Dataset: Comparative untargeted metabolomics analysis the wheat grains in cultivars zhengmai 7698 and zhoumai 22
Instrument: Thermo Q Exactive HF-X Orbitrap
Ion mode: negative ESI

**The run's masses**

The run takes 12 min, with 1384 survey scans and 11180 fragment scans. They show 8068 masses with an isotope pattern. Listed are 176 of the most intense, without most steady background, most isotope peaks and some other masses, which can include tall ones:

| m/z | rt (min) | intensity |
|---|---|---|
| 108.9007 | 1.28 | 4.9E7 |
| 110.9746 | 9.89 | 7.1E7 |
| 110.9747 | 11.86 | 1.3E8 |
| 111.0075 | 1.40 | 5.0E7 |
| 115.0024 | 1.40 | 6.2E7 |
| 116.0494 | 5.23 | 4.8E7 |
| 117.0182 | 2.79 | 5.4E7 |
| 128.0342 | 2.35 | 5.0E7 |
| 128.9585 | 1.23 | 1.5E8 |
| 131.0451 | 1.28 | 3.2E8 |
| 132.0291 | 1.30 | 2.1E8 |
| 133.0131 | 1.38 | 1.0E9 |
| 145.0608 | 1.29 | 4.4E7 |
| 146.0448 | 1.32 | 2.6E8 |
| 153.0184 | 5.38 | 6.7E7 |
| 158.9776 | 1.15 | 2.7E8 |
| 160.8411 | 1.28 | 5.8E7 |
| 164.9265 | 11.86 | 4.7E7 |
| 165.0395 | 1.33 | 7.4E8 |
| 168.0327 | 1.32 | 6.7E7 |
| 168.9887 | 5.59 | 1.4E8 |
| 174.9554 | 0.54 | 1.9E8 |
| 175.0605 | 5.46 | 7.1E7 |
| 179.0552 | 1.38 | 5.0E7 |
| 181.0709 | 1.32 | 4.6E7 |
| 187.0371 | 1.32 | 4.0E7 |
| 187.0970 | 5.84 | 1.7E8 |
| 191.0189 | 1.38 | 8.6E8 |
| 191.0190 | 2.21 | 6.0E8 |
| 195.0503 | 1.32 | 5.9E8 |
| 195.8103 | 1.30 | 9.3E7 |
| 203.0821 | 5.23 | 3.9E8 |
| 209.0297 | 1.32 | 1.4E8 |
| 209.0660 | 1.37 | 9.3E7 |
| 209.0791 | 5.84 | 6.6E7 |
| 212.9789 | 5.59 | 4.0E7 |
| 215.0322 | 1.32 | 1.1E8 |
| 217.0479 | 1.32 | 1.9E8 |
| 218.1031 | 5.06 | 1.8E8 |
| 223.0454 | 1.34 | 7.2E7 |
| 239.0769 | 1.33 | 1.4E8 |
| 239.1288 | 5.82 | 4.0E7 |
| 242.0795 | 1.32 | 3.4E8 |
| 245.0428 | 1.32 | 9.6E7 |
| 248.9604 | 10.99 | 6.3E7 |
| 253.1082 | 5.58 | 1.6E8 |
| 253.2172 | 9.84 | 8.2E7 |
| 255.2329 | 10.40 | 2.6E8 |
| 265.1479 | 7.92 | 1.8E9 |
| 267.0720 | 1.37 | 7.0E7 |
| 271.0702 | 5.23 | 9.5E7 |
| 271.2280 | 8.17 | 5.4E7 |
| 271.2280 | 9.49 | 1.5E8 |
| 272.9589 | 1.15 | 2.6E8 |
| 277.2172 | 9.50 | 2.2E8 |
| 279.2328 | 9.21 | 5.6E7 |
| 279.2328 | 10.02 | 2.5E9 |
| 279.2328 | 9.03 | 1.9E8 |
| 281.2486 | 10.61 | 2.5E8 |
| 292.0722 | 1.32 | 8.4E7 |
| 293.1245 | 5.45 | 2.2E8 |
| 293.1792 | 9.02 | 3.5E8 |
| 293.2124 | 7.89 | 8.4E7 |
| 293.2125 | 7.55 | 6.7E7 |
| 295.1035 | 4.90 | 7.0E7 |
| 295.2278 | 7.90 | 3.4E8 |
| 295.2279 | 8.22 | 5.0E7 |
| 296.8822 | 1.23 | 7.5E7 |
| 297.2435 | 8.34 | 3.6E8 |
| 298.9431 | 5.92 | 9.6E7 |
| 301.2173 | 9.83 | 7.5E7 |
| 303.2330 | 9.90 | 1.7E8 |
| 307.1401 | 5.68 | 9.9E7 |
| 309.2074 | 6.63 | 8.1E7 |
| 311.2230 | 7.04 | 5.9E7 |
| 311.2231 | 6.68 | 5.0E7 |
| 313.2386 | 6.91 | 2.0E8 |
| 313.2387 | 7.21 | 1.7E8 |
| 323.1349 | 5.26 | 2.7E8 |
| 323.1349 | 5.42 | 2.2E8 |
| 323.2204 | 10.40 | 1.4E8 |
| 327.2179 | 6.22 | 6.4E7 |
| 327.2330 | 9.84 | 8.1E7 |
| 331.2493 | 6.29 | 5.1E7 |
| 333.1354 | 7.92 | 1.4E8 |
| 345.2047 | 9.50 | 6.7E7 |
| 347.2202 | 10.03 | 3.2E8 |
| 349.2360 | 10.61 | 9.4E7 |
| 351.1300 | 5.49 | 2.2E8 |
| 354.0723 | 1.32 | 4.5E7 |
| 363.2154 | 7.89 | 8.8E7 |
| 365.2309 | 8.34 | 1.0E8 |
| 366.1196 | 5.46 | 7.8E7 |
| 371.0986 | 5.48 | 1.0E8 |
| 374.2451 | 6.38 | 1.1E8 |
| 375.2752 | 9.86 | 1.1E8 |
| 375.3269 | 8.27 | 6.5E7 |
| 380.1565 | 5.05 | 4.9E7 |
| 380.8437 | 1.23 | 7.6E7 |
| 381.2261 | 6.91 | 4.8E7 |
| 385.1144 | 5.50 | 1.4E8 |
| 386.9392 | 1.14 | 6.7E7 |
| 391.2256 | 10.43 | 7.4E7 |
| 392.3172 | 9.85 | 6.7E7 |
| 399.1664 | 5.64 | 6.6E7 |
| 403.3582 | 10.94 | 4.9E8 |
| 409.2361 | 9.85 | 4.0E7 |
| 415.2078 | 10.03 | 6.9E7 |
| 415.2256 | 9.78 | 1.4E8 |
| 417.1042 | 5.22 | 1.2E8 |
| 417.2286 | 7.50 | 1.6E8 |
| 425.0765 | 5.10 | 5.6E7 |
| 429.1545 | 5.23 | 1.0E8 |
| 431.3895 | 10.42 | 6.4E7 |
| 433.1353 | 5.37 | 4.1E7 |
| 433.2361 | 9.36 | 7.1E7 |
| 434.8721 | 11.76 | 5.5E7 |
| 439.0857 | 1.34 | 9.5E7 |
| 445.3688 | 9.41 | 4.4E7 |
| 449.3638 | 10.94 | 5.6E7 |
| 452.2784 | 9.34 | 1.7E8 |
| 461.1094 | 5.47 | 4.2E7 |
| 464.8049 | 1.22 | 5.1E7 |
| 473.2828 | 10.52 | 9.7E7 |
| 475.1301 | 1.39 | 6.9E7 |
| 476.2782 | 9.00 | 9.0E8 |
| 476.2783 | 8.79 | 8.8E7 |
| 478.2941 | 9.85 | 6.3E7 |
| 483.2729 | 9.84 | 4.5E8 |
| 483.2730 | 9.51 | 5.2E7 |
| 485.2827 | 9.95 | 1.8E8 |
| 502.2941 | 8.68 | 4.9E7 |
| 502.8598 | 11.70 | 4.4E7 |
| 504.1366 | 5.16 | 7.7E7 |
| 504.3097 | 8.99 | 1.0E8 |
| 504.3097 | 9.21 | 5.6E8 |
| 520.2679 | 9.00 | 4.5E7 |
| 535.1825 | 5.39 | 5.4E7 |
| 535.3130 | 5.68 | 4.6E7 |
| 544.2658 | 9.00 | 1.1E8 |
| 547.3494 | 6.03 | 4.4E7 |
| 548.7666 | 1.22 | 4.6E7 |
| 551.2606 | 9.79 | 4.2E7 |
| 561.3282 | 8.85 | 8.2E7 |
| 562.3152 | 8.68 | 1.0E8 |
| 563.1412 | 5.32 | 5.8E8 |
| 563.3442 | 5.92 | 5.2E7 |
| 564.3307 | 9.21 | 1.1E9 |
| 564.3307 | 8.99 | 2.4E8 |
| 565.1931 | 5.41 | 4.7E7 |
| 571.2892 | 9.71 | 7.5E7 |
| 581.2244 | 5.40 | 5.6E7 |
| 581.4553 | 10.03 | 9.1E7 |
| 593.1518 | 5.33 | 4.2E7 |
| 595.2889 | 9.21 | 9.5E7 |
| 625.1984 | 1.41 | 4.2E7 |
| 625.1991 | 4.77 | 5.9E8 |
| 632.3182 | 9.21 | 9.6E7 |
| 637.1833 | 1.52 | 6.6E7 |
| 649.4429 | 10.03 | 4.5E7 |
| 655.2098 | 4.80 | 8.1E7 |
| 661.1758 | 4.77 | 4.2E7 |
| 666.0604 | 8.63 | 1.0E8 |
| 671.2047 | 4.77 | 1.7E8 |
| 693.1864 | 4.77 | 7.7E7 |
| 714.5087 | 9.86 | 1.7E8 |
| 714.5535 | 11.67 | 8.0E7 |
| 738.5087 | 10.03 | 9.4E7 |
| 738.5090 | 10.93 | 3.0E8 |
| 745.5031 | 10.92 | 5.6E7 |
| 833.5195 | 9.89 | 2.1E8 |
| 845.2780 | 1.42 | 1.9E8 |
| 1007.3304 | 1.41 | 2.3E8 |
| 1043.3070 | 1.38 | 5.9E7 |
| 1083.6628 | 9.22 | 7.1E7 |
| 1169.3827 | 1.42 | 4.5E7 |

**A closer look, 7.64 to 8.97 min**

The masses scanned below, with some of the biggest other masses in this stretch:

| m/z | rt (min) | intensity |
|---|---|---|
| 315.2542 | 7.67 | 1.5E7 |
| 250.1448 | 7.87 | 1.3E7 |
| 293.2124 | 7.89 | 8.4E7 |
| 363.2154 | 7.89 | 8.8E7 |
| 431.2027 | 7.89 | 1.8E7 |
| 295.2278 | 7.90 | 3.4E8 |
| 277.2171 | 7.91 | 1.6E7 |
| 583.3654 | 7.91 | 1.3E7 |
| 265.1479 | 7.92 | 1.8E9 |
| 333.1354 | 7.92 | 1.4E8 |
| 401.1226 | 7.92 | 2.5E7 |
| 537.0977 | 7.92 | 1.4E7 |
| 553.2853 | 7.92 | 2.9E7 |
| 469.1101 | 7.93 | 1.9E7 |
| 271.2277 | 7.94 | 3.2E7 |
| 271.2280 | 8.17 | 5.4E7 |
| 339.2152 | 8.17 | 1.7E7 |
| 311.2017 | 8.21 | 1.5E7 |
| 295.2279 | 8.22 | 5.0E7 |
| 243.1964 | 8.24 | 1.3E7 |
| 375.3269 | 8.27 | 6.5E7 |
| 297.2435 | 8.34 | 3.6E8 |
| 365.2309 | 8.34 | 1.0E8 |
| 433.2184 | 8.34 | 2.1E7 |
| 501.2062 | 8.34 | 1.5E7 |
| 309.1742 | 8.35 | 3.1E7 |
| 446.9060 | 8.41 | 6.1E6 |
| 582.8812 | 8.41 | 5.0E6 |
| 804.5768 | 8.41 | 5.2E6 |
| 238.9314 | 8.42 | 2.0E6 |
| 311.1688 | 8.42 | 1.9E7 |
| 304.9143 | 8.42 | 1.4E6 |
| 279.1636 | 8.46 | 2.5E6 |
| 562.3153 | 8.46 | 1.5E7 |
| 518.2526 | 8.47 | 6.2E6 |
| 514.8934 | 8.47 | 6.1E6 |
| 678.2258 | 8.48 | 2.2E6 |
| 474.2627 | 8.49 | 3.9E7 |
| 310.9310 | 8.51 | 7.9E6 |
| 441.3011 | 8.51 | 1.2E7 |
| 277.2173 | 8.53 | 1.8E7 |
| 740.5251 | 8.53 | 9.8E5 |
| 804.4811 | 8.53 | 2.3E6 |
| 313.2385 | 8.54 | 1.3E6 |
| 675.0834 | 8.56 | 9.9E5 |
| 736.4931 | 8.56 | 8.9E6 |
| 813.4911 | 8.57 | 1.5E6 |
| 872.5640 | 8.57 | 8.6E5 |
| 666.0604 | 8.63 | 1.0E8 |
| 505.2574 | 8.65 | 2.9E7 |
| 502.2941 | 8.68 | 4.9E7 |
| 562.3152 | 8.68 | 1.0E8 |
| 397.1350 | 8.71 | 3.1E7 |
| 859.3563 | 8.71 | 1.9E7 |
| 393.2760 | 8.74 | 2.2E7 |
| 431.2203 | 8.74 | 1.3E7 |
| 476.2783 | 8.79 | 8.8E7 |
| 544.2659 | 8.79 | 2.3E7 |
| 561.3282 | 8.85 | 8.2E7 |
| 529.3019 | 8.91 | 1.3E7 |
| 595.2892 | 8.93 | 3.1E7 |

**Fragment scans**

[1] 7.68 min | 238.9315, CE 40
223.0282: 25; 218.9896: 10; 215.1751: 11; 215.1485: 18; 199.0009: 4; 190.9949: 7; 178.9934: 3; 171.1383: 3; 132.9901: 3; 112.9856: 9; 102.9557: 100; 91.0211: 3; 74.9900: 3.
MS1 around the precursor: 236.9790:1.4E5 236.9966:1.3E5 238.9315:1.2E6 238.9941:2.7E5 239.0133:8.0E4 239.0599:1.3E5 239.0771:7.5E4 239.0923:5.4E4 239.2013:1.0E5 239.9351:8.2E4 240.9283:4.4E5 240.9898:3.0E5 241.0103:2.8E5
Reads as salt cluster ion (C3H3O6ClNa3-).

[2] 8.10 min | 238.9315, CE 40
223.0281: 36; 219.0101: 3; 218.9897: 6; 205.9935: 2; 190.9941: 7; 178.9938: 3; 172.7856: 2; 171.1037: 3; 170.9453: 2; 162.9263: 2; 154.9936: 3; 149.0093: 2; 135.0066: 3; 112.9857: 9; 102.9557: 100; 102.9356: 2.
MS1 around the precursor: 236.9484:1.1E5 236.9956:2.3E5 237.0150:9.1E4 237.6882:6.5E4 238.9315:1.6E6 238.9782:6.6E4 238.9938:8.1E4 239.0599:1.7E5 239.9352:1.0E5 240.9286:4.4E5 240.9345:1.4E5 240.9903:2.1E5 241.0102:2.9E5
Reads as salt cluster ion (C3H3O6ClNa3-).

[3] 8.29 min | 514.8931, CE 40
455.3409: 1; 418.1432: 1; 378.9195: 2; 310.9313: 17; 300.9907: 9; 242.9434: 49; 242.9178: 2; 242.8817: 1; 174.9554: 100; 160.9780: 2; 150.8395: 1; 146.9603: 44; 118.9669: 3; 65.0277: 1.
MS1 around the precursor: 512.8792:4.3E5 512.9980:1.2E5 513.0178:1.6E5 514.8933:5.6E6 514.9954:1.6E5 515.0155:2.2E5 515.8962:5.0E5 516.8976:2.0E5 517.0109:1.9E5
Likely inorganic or metal-containing ion. A better scan would help confirm this.

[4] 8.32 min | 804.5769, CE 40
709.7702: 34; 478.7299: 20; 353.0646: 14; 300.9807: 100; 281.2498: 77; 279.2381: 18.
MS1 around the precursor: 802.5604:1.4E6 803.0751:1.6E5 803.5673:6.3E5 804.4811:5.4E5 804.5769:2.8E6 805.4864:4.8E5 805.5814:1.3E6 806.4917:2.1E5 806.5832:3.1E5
Composition C43H83NO10P-; not identified further.

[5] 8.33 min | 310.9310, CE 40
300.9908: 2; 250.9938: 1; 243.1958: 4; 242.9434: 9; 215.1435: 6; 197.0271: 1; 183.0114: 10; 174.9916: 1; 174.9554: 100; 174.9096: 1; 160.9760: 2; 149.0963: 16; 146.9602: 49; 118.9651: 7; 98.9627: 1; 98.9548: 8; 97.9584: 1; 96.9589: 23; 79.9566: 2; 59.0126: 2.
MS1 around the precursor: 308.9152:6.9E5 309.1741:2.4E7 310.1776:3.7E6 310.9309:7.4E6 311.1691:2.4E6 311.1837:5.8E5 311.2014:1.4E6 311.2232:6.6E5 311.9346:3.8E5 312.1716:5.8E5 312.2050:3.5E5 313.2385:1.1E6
Likely inorganic or metal-containing ion.

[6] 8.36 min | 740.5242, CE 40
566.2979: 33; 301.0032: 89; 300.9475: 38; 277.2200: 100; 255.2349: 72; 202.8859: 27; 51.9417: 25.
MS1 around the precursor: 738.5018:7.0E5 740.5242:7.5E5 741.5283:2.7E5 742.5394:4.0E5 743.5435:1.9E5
Tentative composition C41H75NO8P-.

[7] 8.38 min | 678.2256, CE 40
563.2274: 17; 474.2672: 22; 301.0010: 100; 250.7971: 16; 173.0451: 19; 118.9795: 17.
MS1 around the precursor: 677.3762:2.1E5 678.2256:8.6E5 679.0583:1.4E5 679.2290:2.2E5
Formula: undetermined. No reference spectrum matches.

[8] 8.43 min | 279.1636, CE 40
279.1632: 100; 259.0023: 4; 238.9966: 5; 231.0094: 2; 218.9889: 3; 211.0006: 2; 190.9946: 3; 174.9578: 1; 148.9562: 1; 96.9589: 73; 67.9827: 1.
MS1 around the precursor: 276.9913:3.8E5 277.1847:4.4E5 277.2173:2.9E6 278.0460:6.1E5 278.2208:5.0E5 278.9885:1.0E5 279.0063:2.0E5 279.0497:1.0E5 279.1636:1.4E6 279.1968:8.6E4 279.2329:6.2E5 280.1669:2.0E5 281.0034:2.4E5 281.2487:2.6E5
Ion C13H27O4S-, likely [M-H]- of C13H28O4S; structure open.
Peak assignments:
m/z 279.1632 precursor
m/z 96.9589 HO4S-
Ranked candidates for C13H28O4S [M-H]-:
tridecyl hydrogen sulfate, CCCCCCCCCCCCCOS(=O)(=O)O: 19%
2-methyldodecyl hydrogen sulfate, CCCCCCCCCCC(C)COS(=O)(=O)O: 3%
something else: 78%

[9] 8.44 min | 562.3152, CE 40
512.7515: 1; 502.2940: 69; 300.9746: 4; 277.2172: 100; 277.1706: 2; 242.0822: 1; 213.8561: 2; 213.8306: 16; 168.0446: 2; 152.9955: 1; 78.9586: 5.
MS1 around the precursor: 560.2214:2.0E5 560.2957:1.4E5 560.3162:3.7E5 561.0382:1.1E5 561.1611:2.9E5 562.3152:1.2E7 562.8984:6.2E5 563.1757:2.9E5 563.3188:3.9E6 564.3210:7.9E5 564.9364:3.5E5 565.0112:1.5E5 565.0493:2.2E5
Fragments are those of a lysophosphatidylcholine. Mass fits LPC 18:3, C26H48NO7P, as [M+HCOO]-.
Peak assignments:
m/z 78.9586 O3P-

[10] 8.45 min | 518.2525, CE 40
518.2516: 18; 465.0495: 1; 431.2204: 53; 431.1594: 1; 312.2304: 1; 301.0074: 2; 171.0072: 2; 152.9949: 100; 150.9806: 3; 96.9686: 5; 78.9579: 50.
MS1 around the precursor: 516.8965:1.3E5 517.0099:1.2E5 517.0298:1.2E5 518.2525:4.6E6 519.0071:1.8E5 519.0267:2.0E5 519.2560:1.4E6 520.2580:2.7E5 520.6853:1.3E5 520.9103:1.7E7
Lipid LPS 18:3 (C24H42NO9P, [M-H]-); chains and positions are not fixed.
Peak assignments:
m/z 518.2516 precursor
m/z 152.9949 C3H6O5P-
m/z 96.9686 H2O4P-
m/z 78.9579 O3P-

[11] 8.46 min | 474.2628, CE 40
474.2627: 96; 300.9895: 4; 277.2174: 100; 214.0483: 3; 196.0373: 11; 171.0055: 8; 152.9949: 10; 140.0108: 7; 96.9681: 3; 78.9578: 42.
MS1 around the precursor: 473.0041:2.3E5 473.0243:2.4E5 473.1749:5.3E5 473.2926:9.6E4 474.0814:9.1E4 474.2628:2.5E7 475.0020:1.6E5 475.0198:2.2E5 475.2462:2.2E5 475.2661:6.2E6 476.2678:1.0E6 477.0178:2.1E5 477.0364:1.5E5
[M-H]- of LPE 18:3, C23H42NO7P (rule-based lipid annotation).
Peak assignments:
m/z 474.2627 precursor
m/z 196.0373 C5H11NO5P-
m/z 171.0055 C3H8O6P-
m/z 152.9949 C3H6O5P-
m/z 140.0108 C2H7NO4P-
m/z 78.9578 O3P-

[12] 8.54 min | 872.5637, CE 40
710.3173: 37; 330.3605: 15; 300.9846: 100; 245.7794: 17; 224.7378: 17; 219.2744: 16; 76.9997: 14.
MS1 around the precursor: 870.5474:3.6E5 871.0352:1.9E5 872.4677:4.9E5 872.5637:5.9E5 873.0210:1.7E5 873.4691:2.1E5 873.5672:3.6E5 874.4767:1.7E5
Tentative composition C46H83NO12P-. Another ion of the same compound would help confirm this. Some main peaks are unassigned, so the spectrum may be mixed. The spectrum may be mixed.

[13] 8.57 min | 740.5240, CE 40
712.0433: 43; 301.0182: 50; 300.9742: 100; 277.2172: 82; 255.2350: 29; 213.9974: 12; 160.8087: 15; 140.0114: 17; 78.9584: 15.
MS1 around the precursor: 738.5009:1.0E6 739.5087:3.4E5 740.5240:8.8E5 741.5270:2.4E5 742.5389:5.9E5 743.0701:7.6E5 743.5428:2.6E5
Composition C41H75NO8P-; not identified further. A better scan would help confirm this.

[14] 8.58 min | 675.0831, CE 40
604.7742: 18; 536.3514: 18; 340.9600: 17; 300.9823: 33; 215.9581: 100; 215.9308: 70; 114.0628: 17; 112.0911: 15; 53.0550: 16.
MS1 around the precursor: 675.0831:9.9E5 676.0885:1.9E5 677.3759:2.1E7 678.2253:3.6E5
Likely inorganic or metal-containing ion.

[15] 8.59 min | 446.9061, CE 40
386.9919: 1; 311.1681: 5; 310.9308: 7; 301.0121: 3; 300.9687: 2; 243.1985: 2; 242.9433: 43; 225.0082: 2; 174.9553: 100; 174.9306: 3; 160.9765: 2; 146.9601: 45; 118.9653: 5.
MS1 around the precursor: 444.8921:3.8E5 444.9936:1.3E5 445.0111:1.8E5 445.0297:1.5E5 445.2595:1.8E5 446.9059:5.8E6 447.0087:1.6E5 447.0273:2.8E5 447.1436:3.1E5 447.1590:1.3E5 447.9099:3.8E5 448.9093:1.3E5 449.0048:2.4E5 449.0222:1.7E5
Likely inorganic or metal-containing ion.

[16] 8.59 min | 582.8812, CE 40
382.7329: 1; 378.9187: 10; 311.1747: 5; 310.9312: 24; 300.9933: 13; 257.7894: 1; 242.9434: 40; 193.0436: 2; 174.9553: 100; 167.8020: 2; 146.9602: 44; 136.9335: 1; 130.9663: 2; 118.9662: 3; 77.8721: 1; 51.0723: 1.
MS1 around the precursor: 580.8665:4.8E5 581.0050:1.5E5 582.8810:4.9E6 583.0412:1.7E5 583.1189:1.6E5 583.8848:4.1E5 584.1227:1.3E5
Likely inorganic or metal-containing ion.

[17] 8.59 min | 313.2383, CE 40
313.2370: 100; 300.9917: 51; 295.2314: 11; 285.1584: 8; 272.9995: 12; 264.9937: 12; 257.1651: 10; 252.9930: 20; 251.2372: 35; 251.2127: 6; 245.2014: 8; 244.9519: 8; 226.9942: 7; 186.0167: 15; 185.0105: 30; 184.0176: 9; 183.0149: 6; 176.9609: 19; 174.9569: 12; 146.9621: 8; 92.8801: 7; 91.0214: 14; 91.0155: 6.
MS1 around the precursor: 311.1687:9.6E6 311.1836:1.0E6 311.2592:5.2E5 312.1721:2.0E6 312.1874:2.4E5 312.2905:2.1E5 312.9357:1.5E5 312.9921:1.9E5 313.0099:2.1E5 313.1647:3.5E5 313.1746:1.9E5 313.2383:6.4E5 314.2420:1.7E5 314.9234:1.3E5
Tentative composition C18H33O4-. The spectrum may be mixed.

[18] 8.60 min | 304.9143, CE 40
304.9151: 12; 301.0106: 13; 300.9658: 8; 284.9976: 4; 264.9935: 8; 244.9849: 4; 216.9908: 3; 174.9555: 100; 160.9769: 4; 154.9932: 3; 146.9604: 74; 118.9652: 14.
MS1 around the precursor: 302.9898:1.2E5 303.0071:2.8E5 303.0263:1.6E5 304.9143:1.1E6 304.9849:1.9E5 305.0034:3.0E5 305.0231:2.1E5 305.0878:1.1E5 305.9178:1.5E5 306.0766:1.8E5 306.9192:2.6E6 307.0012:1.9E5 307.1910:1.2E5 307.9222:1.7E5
Likely inorganic or metal-containing ion.

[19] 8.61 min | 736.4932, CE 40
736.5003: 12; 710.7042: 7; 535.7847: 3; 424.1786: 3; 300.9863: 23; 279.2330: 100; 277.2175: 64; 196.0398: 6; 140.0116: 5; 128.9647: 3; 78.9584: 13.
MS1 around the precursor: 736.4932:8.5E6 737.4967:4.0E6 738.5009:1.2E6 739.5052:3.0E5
Composition C41H71NO8P-; not identified further. A better scan would help confirm this.

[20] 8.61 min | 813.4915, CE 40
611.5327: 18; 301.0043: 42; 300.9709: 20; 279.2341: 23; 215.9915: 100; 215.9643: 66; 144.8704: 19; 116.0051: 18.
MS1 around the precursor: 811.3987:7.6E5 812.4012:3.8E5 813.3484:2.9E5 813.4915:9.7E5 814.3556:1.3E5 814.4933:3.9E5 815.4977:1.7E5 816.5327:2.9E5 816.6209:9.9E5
Tentative composition C43H74O12P-. Another ion of the same compound would help confirm this.

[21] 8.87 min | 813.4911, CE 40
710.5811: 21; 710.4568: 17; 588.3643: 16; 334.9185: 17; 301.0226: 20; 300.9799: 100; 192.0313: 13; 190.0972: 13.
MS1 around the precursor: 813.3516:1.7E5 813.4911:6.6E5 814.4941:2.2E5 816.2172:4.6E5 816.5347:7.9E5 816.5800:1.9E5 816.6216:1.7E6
Tentative composition C43H74O12P-. Another ion of the same compound would help confirm this. Some main peaks are unassigned, so the spectrum may be mixed.

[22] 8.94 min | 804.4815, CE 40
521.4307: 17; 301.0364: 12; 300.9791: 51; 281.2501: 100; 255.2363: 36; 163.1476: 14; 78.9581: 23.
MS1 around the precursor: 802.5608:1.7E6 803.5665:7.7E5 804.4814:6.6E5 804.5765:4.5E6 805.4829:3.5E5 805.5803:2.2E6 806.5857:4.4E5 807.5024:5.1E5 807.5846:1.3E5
Tentative composition C42H72NNaO10P-. Another ion of the same compound would help confirm this. The spectrum may be mixed.

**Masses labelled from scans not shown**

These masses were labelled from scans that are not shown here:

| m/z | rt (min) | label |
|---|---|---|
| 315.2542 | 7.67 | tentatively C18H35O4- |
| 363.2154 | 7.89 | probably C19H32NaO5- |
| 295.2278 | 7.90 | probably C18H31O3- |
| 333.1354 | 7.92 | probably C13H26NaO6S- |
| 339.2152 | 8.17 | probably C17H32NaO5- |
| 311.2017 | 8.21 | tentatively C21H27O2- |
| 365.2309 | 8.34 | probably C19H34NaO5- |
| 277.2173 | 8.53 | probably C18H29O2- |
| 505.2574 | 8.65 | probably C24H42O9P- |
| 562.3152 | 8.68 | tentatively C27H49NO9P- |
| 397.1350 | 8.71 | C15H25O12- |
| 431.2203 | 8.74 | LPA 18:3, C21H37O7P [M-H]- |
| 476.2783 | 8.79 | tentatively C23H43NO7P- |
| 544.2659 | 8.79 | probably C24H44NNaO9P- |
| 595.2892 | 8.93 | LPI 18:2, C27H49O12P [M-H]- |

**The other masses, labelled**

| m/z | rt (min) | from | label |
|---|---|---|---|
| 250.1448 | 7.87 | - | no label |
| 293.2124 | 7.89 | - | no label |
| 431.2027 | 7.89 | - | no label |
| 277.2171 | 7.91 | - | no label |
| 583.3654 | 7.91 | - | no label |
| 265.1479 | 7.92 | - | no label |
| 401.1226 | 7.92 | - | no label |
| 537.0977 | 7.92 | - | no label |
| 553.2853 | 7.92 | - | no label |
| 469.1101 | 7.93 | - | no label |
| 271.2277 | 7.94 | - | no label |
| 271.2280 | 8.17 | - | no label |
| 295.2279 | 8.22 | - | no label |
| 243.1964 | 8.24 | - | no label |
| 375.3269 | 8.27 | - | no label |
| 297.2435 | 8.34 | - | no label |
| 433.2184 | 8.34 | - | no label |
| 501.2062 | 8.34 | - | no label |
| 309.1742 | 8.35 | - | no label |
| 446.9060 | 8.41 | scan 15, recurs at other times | probably an inorganic or metal-containing ion (perhaps background, or a peak's tail) |
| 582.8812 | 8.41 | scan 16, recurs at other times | probably an inorganic or metal-containing ion (perhaps background, or a peak's tail) |
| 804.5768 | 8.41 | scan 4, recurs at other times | probably C43H83NO10P- (perhaps background, or a peak's tail) |
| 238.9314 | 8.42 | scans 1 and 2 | probably a salt cluster ion |
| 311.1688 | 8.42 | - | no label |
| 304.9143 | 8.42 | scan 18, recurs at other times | probably an inorganic or metal-containing ion (perhaps background, or a peak's tail) |
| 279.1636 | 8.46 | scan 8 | probably C13H28O4S [M-H]- |
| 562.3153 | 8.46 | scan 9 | LPC 18:3, C26H48NO7P [M+HCOO]- |
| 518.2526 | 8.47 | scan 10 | LPS 18:3, C24H42NO9P [M-H]- |
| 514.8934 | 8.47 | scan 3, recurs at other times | probably an inorganic or metal-containing ion (perhaps background, or a peak's tail) |
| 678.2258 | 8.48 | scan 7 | no label |
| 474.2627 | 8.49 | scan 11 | LPE 18:3, C23H42NO7P [M-H]- |
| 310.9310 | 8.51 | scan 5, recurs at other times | probably an inorganic or metal-containing ion (perhaps background, or a peak's tail) |
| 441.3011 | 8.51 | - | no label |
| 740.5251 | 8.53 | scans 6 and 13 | tentatively C41H75NO8P- |
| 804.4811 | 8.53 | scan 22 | tentatively C42H72NNaO10P- (the spectrum may be mixed) |
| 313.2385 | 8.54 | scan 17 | tentatively C18H33O4- (the spectrum may be mixed) |
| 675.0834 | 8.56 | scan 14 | probably an inorganic or metal-containing ion |
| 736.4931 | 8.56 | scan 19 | probably C41H71NO8P- |
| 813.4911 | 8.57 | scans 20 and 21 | tentatively C43H74O12P- |
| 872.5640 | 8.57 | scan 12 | tentatively C46H83NO12P- (the spectrum may be mixed) |
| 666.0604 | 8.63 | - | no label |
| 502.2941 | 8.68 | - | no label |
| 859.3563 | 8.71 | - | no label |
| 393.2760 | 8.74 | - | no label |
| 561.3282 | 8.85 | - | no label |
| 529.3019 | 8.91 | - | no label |